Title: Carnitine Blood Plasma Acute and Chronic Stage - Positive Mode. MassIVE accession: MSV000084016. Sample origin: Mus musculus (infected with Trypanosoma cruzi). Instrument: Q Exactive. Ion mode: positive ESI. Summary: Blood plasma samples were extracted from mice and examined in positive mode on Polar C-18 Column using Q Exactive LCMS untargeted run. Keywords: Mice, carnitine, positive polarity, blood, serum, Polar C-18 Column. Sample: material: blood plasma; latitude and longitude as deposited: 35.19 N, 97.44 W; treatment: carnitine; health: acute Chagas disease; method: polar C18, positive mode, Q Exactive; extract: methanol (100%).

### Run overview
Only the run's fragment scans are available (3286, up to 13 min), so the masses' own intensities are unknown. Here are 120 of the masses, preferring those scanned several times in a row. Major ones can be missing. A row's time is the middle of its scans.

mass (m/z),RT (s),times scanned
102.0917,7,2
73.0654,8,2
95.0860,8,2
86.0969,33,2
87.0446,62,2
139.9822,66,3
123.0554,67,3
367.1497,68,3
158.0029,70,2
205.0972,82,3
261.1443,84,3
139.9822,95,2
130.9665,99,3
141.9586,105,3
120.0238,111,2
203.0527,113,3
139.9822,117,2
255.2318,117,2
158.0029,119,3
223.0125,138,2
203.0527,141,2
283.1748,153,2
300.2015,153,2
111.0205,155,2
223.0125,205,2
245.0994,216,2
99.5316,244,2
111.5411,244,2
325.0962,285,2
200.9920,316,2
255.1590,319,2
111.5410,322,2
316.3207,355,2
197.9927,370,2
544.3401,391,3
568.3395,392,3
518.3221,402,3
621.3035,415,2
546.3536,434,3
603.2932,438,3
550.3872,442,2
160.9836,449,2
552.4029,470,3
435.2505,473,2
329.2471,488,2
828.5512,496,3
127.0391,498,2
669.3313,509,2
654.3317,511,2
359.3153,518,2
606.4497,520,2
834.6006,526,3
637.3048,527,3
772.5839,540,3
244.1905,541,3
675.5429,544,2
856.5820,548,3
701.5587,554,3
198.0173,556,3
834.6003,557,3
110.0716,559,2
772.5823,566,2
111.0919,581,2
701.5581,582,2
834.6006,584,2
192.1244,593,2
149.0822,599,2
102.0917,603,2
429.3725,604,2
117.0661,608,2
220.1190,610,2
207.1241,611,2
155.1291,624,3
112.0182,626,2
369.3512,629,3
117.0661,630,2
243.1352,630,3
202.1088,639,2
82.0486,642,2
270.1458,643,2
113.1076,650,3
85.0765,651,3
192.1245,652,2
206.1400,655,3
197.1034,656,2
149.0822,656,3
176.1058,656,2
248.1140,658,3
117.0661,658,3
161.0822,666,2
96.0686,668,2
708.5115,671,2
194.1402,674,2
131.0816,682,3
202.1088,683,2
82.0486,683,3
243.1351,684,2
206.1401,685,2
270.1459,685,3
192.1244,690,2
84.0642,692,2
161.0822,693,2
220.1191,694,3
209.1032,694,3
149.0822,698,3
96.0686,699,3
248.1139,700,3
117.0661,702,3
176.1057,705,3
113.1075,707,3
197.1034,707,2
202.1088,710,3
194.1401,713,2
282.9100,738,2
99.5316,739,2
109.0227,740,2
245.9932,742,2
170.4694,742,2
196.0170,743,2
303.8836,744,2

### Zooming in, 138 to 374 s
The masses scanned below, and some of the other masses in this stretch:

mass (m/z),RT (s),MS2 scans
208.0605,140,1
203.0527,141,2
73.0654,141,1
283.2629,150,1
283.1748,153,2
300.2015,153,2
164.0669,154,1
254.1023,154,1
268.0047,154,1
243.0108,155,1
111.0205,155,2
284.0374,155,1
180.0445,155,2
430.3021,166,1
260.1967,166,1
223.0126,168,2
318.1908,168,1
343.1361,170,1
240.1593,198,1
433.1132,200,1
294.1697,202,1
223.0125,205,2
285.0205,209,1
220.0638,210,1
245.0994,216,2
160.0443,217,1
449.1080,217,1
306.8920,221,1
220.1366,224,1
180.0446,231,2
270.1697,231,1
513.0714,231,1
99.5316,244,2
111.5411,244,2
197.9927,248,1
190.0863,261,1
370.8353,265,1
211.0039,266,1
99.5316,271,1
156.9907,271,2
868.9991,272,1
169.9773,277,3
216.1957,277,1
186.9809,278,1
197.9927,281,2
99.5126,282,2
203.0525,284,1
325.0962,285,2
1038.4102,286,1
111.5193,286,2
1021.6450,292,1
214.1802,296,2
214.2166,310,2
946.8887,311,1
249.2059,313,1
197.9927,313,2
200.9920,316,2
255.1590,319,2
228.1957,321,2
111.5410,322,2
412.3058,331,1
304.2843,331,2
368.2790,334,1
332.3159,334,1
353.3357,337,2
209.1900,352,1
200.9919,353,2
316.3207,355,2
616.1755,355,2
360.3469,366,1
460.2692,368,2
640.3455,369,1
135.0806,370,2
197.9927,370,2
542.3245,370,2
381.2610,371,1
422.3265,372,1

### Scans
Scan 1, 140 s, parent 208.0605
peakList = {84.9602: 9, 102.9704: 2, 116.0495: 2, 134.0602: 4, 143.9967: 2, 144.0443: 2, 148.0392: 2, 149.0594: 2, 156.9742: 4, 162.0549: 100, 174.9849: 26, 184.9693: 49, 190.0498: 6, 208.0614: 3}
Ion C10H10NO4+, likely [M+H]+ of C10H9NO4; structure open.
Chance of each structure for C10H9NO4 [M+H]+: 2-(6-hydroxy-2-oxo-1,3-dihydroindol-3-yl)acetic acid, O=C(O)CC1C(=O)Nc2cc(O)ccc21 (0.15); 2-(5-hydroxy-2-oxo-1,3-dihydroindol-3-yl)acetic acid, O=C(O)CC1C(=O)Nc2ccc(O)cc21 (in silico) (0.07); 2-(7-hydroxy-2-oxo-1,3-dihydroindol-3-yl)acetic acid, O=C(O)CC1C(=O)Nc2c(O)cccc21 (0.04); not listed (0.74)
Assigned peaks: 208.0614 = precursor; 190.0498 = C10H8NO3+ (H2O lost); 162.0549 = C9H8NO2+ (CH2O2 lost)

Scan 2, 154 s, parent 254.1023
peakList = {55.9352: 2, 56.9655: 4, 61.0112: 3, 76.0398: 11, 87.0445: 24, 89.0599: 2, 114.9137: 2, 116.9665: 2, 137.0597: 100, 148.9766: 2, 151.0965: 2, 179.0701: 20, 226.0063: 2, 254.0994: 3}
Ion C12H16NO5+, likely [M+H]+ of C12H15NO5; structure open.
Chance of each structure for C12H15NO5 [M+H]+: 2-[3-(4-hydroxy-3-methoxyphenyl)propanoylamino]acetic acid, COc1cc(CCC(=O)NCC(=O)O)ccc1O (in silico) (0.15); not listed (0.85)
Assigned peaks: 179.0701 = C10H11O3+ (C2H5NO2 lost); 137.0597 = C8H9O2+; 87.0445 = C4H7O2+; 76.0398 = C2H6NO2+

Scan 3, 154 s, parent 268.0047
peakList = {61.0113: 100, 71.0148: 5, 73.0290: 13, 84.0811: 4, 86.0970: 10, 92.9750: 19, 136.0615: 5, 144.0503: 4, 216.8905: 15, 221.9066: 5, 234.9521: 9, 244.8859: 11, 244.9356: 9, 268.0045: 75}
No confident formula. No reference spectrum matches.

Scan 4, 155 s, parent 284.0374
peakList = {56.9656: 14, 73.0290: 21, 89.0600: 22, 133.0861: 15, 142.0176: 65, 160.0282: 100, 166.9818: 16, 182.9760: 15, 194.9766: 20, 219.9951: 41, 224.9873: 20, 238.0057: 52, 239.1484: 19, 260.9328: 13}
Small ions: 89.0600 C4H9O2+, 73.0290 C3H5O2+. Often a marker: 89.0600 (polyethylene glycol unit); isomers are possible. No confident formula. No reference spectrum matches.

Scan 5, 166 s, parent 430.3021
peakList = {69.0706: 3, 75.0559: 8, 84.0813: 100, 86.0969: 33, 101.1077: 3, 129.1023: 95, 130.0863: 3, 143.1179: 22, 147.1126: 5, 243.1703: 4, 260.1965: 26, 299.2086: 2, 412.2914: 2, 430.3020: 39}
Ion C20H40N5O5+, likely [M+H]+ of C20H39N5O5; structure open.
Assigned peaks: 430.3020 = precursor; 260.1965 = C12H26N3O3+; 243.1703 = C12H23N2O3+; 147.1126 = C6H15N2O2+; 143.1179 = C7H15N2O+; 129.1023 = C6H13N2O+; 86.0969 = C5H12N+; 84.0813 = C5H10N+; 75.0559 = C2H7N2O+

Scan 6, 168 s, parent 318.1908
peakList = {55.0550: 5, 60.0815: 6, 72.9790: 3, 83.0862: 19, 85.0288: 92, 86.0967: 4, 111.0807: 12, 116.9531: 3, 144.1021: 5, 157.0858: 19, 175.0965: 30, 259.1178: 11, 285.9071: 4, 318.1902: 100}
Composition C15H28NO6+; not identified further. Likely class: Fatty Acyls.
Assigned peaks: 318.1902 = precursor; 259.1178 = C12H19O6+ (C3H9N lost); 175.0965 = C8H15O4+; 157.0858 = C8H13O3+; 144.1021 = C7H14NO2+; 111.0807 = C7H11O+; 85.0288 = C4H5O2+; 83.0862 = C6H11+; 60.0815 = C3H10N+; 55.0550 = C4H7+

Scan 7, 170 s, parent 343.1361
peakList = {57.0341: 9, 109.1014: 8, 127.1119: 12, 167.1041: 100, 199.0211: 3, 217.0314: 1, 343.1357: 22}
Ion C14H24NaO8+, likely [M+Na]+ of C14H24O8; structure open.
Assigned peaks: 343.1357 = precursor; 167.1041 = C8H16NaO2+; 127.1119 = C8H15O+; 109.1014 = C8H13+; 57.0341 = C3H5O+

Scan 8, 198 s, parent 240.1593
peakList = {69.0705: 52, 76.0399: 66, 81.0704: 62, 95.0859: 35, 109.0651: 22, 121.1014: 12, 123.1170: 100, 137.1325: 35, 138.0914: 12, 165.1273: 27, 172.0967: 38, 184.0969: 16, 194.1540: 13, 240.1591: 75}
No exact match. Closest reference: 3-hydroxynonanoyl glycine, CCCCCCC(O)CC(=O)NCC(=O)O ([M+H-H2O]+ 214.1438), shifted by +26.0157 (+C2H2). That gives C13H22NO3+. Treat the relationship as a lead only.
Assigned peaks: 240.1591 = precursor; 194.1540 = C12H20NO+ (CH2O2 lost); 165.1273 = C11H17O+ (C2H5NO2 lost); 138.0914 = C8H12NO+; 137.1325 = C10H17+; 123.1170 = C9H15+; 121.1014 = C9H13+; 109.0651 = C7H9O+; 95.0859 = C7H11+; 81.0704 = C6H9+; 76.0399 = C2H6NO2+; 69.0705 = C5H9+

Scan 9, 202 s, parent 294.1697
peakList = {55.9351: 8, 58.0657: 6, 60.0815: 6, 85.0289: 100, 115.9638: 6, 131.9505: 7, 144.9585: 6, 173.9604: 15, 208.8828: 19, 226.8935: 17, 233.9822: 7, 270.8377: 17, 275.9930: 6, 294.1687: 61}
Small ions: 85.0289 C4H5O2+, 60.0815 C3H10N+, 58.0657 C3H8N+. Often a marker: 85.0289 (the acylcarnitine marker); isomers are possible. No confident formula. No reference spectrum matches.

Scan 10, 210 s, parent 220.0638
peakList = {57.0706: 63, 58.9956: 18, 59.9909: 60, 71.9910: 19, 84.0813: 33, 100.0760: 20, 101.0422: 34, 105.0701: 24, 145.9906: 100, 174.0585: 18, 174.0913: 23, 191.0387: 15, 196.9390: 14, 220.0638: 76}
Ion C8H14NO4S+, likely [M+H]+ of C8H13NO4S; structure open.
Assigned peaks: 220.0638 = precursor; 191.0387 = C7H11O4S+ (CH3N lost); 174.0585 = C7H12NO2S+ (CH2O2 lost); 145.9906 = C4H4NO3S+ (C4H10O lost); 105.0701 = C8H9+; 101.0422 = C5H9S+; 100.0760 = C5H10NO+; 84.0813 = C5H10N+; 71.9910 = C2H2NS+; 59.9909 = CH2NS+; 58.9956 = C2H3S+; 57.0706 = C4H9+

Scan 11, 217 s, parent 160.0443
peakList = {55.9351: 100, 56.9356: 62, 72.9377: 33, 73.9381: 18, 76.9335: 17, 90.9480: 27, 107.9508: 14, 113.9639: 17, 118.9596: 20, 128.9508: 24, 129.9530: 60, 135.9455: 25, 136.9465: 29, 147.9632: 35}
No confident formula. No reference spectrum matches.

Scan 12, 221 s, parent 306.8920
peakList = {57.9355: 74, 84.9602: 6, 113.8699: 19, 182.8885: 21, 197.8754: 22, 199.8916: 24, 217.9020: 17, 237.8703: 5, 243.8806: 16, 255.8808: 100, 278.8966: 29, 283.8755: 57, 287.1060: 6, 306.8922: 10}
Likely inorganic or metal-containing ion.

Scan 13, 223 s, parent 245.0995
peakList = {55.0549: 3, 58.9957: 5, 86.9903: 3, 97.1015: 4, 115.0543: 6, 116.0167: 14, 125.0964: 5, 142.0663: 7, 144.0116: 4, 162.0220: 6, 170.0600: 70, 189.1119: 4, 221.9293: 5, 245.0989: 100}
Best ion formula, uncertain: C9H18NaO6+. This ion alone may not settle the call.

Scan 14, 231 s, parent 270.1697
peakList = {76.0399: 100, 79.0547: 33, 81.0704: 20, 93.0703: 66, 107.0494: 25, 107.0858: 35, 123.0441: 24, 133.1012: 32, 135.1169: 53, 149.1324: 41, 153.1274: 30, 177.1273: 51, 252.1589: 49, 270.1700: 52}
Ion C14H24NO4+, likely [M+H]+ of C14H23NO4; structure open.
Chance of each structure for C14H23NO4 [M+H]+: CCCCCC1C(=O)CCC1CC(=O)NCC(=O)O (in silico) (0.12); not listed (0.88)
Assigned peaks: 270.1700 = precursor; 177.1273 = C12H17O+ (C2H7NO3 lost); 153.1274 = C10H17O+; 149.1324 = C11H17+; 135.1169 = C10H15+; 133.1012 = C10H13+; 123.0441 = C7H7O2+; 107.0858 = C8H11+; 107.0494 = C7H7O+; 93.0703 = C7H9+; 81.0704 = C6H9+; 79.0547 = C6H7+; 76.0399 = C2H6NO2+

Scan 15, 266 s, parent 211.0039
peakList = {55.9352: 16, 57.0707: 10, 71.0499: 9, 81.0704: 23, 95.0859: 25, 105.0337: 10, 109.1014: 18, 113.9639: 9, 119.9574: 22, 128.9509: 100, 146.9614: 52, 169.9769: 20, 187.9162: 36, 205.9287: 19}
Likely inorganic or metal-containing ion.

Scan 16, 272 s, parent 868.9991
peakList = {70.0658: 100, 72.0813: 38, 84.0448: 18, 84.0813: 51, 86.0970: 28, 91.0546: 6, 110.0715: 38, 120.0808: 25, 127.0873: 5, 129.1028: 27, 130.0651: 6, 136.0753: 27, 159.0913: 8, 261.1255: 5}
Small ions: 130.0651 C9H8N+, 129.1028 C6H13N2O+, 127.0873 C6H11N2O+, 120.0808 C8H10N+, 110.0715 C5H8N3+, 91.0546 C7H7+, 86.0970 C5H12N+, 84.0813 C5H10N+, 84.0448 C4H6NO+, 72.0813 C4H10N+, 70.0658 C4H8N+. Often a marker: 120.0808 (phenylalanine immonium), 110.0715 (histidine immonium), 86.0970 (leucine or isoleucine immonium); isomers are possible. No confident formula. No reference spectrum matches.

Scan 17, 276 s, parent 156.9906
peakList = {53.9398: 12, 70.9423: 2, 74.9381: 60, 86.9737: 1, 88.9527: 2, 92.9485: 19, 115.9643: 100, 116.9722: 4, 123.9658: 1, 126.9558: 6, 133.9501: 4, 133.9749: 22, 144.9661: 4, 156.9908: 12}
Likely inorganic or metal-containing ion.

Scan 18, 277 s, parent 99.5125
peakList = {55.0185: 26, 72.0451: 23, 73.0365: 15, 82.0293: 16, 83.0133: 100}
No confident formula. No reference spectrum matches.

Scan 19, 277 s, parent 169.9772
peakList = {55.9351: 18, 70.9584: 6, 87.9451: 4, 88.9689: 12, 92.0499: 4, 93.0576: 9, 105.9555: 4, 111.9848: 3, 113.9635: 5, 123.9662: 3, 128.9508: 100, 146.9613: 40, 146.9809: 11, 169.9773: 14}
Likely inorganic or metal-containing ion.

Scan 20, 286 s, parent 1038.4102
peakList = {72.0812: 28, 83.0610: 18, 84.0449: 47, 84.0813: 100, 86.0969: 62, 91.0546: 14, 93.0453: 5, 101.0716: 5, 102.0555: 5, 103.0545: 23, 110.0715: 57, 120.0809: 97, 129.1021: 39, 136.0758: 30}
Small ions: 136.0758 C8H10NO+, 120.0809 C8H10N+, 110.0715 C5H8N3+, 103.0545 C8H7+, 102.0555 C4H8NO2+, 101.0716 C4H9N2O+, 93.0453 C5H5N2+, 91.0546 C7H7+, 86.0969 C5H12N+, 84.0813 C5H10N+, 84.0449 C4H6NO+, 83.0610 C4H7N2+, 72.0812 C4H10N+. Often a marker: 136.0758 (tyrosine immonium), 120.0809 (phenylalanine immonium), 110.0715 (histidine immonium); isomers are possible. No confident formula. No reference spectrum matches.

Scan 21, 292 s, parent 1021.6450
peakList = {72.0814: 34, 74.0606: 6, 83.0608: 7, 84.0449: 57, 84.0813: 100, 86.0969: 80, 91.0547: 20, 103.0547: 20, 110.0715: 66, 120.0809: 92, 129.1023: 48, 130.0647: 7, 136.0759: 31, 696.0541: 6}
Small ions: 136.0759 C8H10NO+, 129.1023 C6H13N2O+, 120.0809 C8H10N+, 110.0715 C5H8N3+, 103.0547 C8H7+, 91.0547 C7H7+, 86.0969 C5H12N+, 84.0813 C5H10N+, 84.0449 C4H6NO+, 83.0608 C4H7N2+, 74.0606 C3H8NO+, 72.0814 C4H10N+. Often a marker: 136.0759 (tyrosine immonium), 120.0809 (phenylalanine immonium), 110.0715 (histidine immonium); isomers are possible. No confident formula. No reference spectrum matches.

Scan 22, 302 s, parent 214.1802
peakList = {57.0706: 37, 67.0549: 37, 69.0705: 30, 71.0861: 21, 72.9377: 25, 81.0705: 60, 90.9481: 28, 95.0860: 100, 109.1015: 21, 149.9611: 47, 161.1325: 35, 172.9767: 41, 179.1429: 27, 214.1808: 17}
Ion C12H24NO2+, likely [M+NH4]+ of C12H20O2; structure open.
Assigned peaks: 214.1808 = precursor; 179.1429 = C12H19O+ (H2O + NH3 lost); 161.1325 = C12H17+ (2 H2O + NH3 lost); 109.1015 = C8H13+; 95.0860 = C7H11+; 81.0705 = C6H9+; 71.0861 = C5H11+; 69.0705 = C5H9+; 67.0549 = C5H7+; 57.0706 = C4H9+

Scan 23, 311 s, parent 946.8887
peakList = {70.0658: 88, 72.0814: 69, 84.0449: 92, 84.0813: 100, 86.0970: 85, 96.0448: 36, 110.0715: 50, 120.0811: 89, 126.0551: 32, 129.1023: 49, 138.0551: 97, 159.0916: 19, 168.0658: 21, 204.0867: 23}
Small ions: 168.0658 C8H10NO3+, 159.0916 C10H11N2+, 138.0551 C7H8NO2+, 129.1023 C6H13N2O+, 126.0551 C6H8NO2+, 120.0811 C8H10N+, 110.0715 C5H8N3+, 96.0448 C5H6NO+, 86.0970 C5H12N+, 84.0813 C5H10N+, 84.0449 C4H6NO+, 72.0814 C4H10N+, 70.0658 C4H8N+. Often a marker: 159.0916 (tryptophan immonium), 120.0811 (phenylalanine immonium), 110.0715 (histidine immonium); isomers are possible. No confident formula. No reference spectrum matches.

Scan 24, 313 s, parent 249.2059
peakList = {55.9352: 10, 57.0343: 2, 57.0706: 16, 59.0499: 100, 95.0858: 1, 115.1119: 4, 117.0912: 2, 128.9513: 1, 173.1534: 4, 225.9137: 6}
Ion C13H29O4+, likely [M+H]+ of C13H28O4; structure open.
Chance of each structure for C13H28O4 [M+H]+: Tri(propylene glycol) butyl ether, CCCCOCC(C)OCC(C)OCC(C)O (0.11); 2-[2-(2-butoxypropoxy)propoxy]propan-1-ol, CCCCOC(C)COC(C)COC(C)CO (0.04); 3-[3-(3-butoxypropoxy)propoxy]propan-1-ol, CCCCOCCCOCCCOCCCO (0.03); not listed (0.82)
Assigned peaks: 173.1534 = C10H21O2+ (C3H8O2 lost); 59.0499 = C3H7O+; 57.0706 = C4H9+

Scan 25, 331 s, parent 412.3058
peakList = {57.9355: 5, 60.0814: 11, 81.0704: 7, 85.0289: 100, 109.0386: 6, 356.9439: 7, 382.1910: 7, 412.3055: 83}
Lipid: CAR 16:2;O (C23H41NO5, [M+H]+).
Assigned peaks: 412.3055 = precursor; 85.0289 = C4H5O2+; 81.0704 = C6H9+; 60.0814 = C3H10N+

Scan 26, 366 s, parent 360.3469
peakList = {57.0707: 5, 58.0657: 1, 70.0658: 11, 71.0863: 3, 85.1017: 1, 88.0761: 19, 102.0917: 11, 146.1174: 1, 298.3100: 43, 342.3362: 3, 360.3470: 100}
Composition C21H46NO3+; not identified further.
Assigned peaks: 360.3470 = precursor; 342.3362 = C21H44NO2+ (H2O lost); 298.3100 = C19H40NO+ (C2H6O2 lost); 102.0917 = C5H12NO+; 88.0761 = C4H10NO+; 71.0863 = C5H11+; 70.0658 = C4H8N+; 57.0707 = C4H9+

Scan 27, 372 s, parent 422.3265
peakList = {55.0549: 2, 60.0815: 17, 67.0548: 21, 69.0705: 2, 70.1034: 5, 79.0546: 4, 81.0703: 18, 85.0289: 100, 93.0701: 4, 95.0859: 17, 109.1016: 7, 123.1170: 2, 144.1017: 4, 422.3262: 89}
Composition C25H44NO4+; not identified further. Likely class: Fatty Acyls.
Assigned peaks: 422.3262 = precursor; 144.1017 = C7H14NO2+; 109.1016 = C8H13+; 95.0859 = C7H11+; 85.0289 = C4H5O2+; 81.0703 = C6H9+; 67.0548 = C5H7+; 60.0815 = C3H10N+

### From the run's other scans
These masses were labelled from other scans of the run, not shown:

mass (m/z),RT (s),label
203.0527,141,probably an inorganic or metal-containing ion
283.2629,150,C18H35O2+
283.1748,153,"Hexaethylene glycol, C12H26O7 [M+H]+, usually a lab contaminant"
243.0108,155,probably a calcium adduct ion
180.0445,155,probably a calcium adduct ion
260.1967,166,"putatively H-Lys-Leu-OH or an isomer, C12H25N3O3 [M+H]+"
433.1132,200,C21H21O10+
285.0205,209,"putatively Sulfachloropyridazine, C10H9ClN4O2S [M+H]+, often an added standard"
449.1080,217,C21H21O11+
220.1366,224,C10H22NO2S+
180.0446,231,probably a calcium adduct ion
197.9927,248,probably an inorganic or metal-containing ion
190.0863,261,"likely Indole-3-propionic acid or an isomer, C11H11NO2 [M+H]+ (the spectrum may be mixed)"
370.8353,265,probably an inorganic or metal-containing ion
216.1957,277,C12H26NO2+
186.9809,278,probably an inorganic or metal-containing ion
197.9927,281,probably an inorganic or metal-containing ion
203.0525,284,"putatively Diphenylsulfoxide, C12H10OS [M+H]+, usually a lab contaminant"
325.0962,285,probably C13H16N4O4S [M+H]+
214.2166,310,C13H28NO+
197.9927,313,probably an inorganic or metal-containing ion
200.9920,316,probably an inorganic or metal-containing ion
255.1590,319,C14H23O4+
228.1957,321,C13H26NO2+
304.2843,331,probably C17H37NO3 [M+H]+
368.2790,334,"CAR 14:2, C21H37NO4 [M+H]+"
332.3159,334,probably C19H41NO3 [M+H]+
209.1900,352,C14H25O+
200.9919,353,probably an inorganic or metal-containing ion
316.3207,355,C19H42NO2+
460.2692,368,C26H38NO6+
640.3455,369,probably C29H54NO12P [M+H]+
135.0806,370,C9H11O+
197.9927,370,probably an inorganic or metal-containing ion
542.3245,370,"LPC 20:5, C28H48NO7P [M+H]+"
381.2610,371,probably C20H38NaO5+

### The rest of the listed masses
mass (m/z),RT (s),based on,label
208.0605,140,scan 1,probably C10H9NO4 [M+H]+
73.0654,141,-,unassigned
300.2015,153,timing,"probably [M+NH4]+ of the molecule that gives 283.1748 (Hexaethylene glycol), usually a lab contaminant"
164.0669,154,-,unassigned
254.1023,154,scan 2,probably C12H15NO5 [M+H]+
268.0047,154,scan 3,unassigned
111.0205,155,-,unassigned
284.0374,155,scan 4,unassigned
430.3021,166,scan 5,probably C20H39N5O5 [M+H]+
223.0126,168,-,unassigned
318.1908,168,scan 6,C15H28NO6+
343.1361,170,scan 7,probably C14H24O8 [M+Na]+
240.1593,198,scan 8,C13H22NO3+
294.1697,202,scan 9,unassigned
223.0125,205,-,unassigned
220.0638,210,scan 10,probably C8H13NO4S [M+H]+
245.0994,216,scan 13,tentatively C9H18NaO6+
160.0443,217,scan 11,unassigned
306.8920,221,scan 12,probably an inorganic or metal-containing ion
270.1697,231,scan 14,probably C14H23NO4 [M+H]+
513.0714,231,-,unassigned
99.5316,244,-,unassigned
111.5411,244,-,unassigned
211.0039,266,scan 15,probably an inorganic or metal-containing ion
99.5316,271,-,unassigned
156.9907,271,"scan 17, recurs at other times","probably an inorganic or metal-containing ion (perhaps background, or a peak's tail)"
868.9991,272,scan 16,unassigned
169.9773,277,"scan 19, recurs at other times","probably an inorganic or metal-containing ion (perhaps background, or a peak's tail)"
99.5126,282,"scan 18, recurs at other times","unassigned (perhaps background, or a peak's tail)"
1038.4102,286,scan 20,unassigned
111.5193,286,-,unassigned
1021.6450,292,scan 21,unassigned
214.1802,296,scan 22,probably C12H20O2 [M+NH4]+
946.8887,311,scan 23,unassigned
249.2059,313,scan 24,probably C13H28O4 [M+H]+
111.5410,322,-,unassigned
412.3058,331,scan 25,"CAR 16:2;O, C23H41NO5 [M+H]+"
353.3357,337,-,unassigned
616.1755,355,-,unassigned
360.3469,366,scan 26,C21H46NO3+
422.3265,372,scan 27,C25H44NO4+

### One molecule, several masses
- At 153 s, 2 masses probably come from one molecule, Hexaethylene glycol (C12H26O7), usually a lab contaminant: 283.1748 [M+H]+ and 300.2015 [M+NH4]+.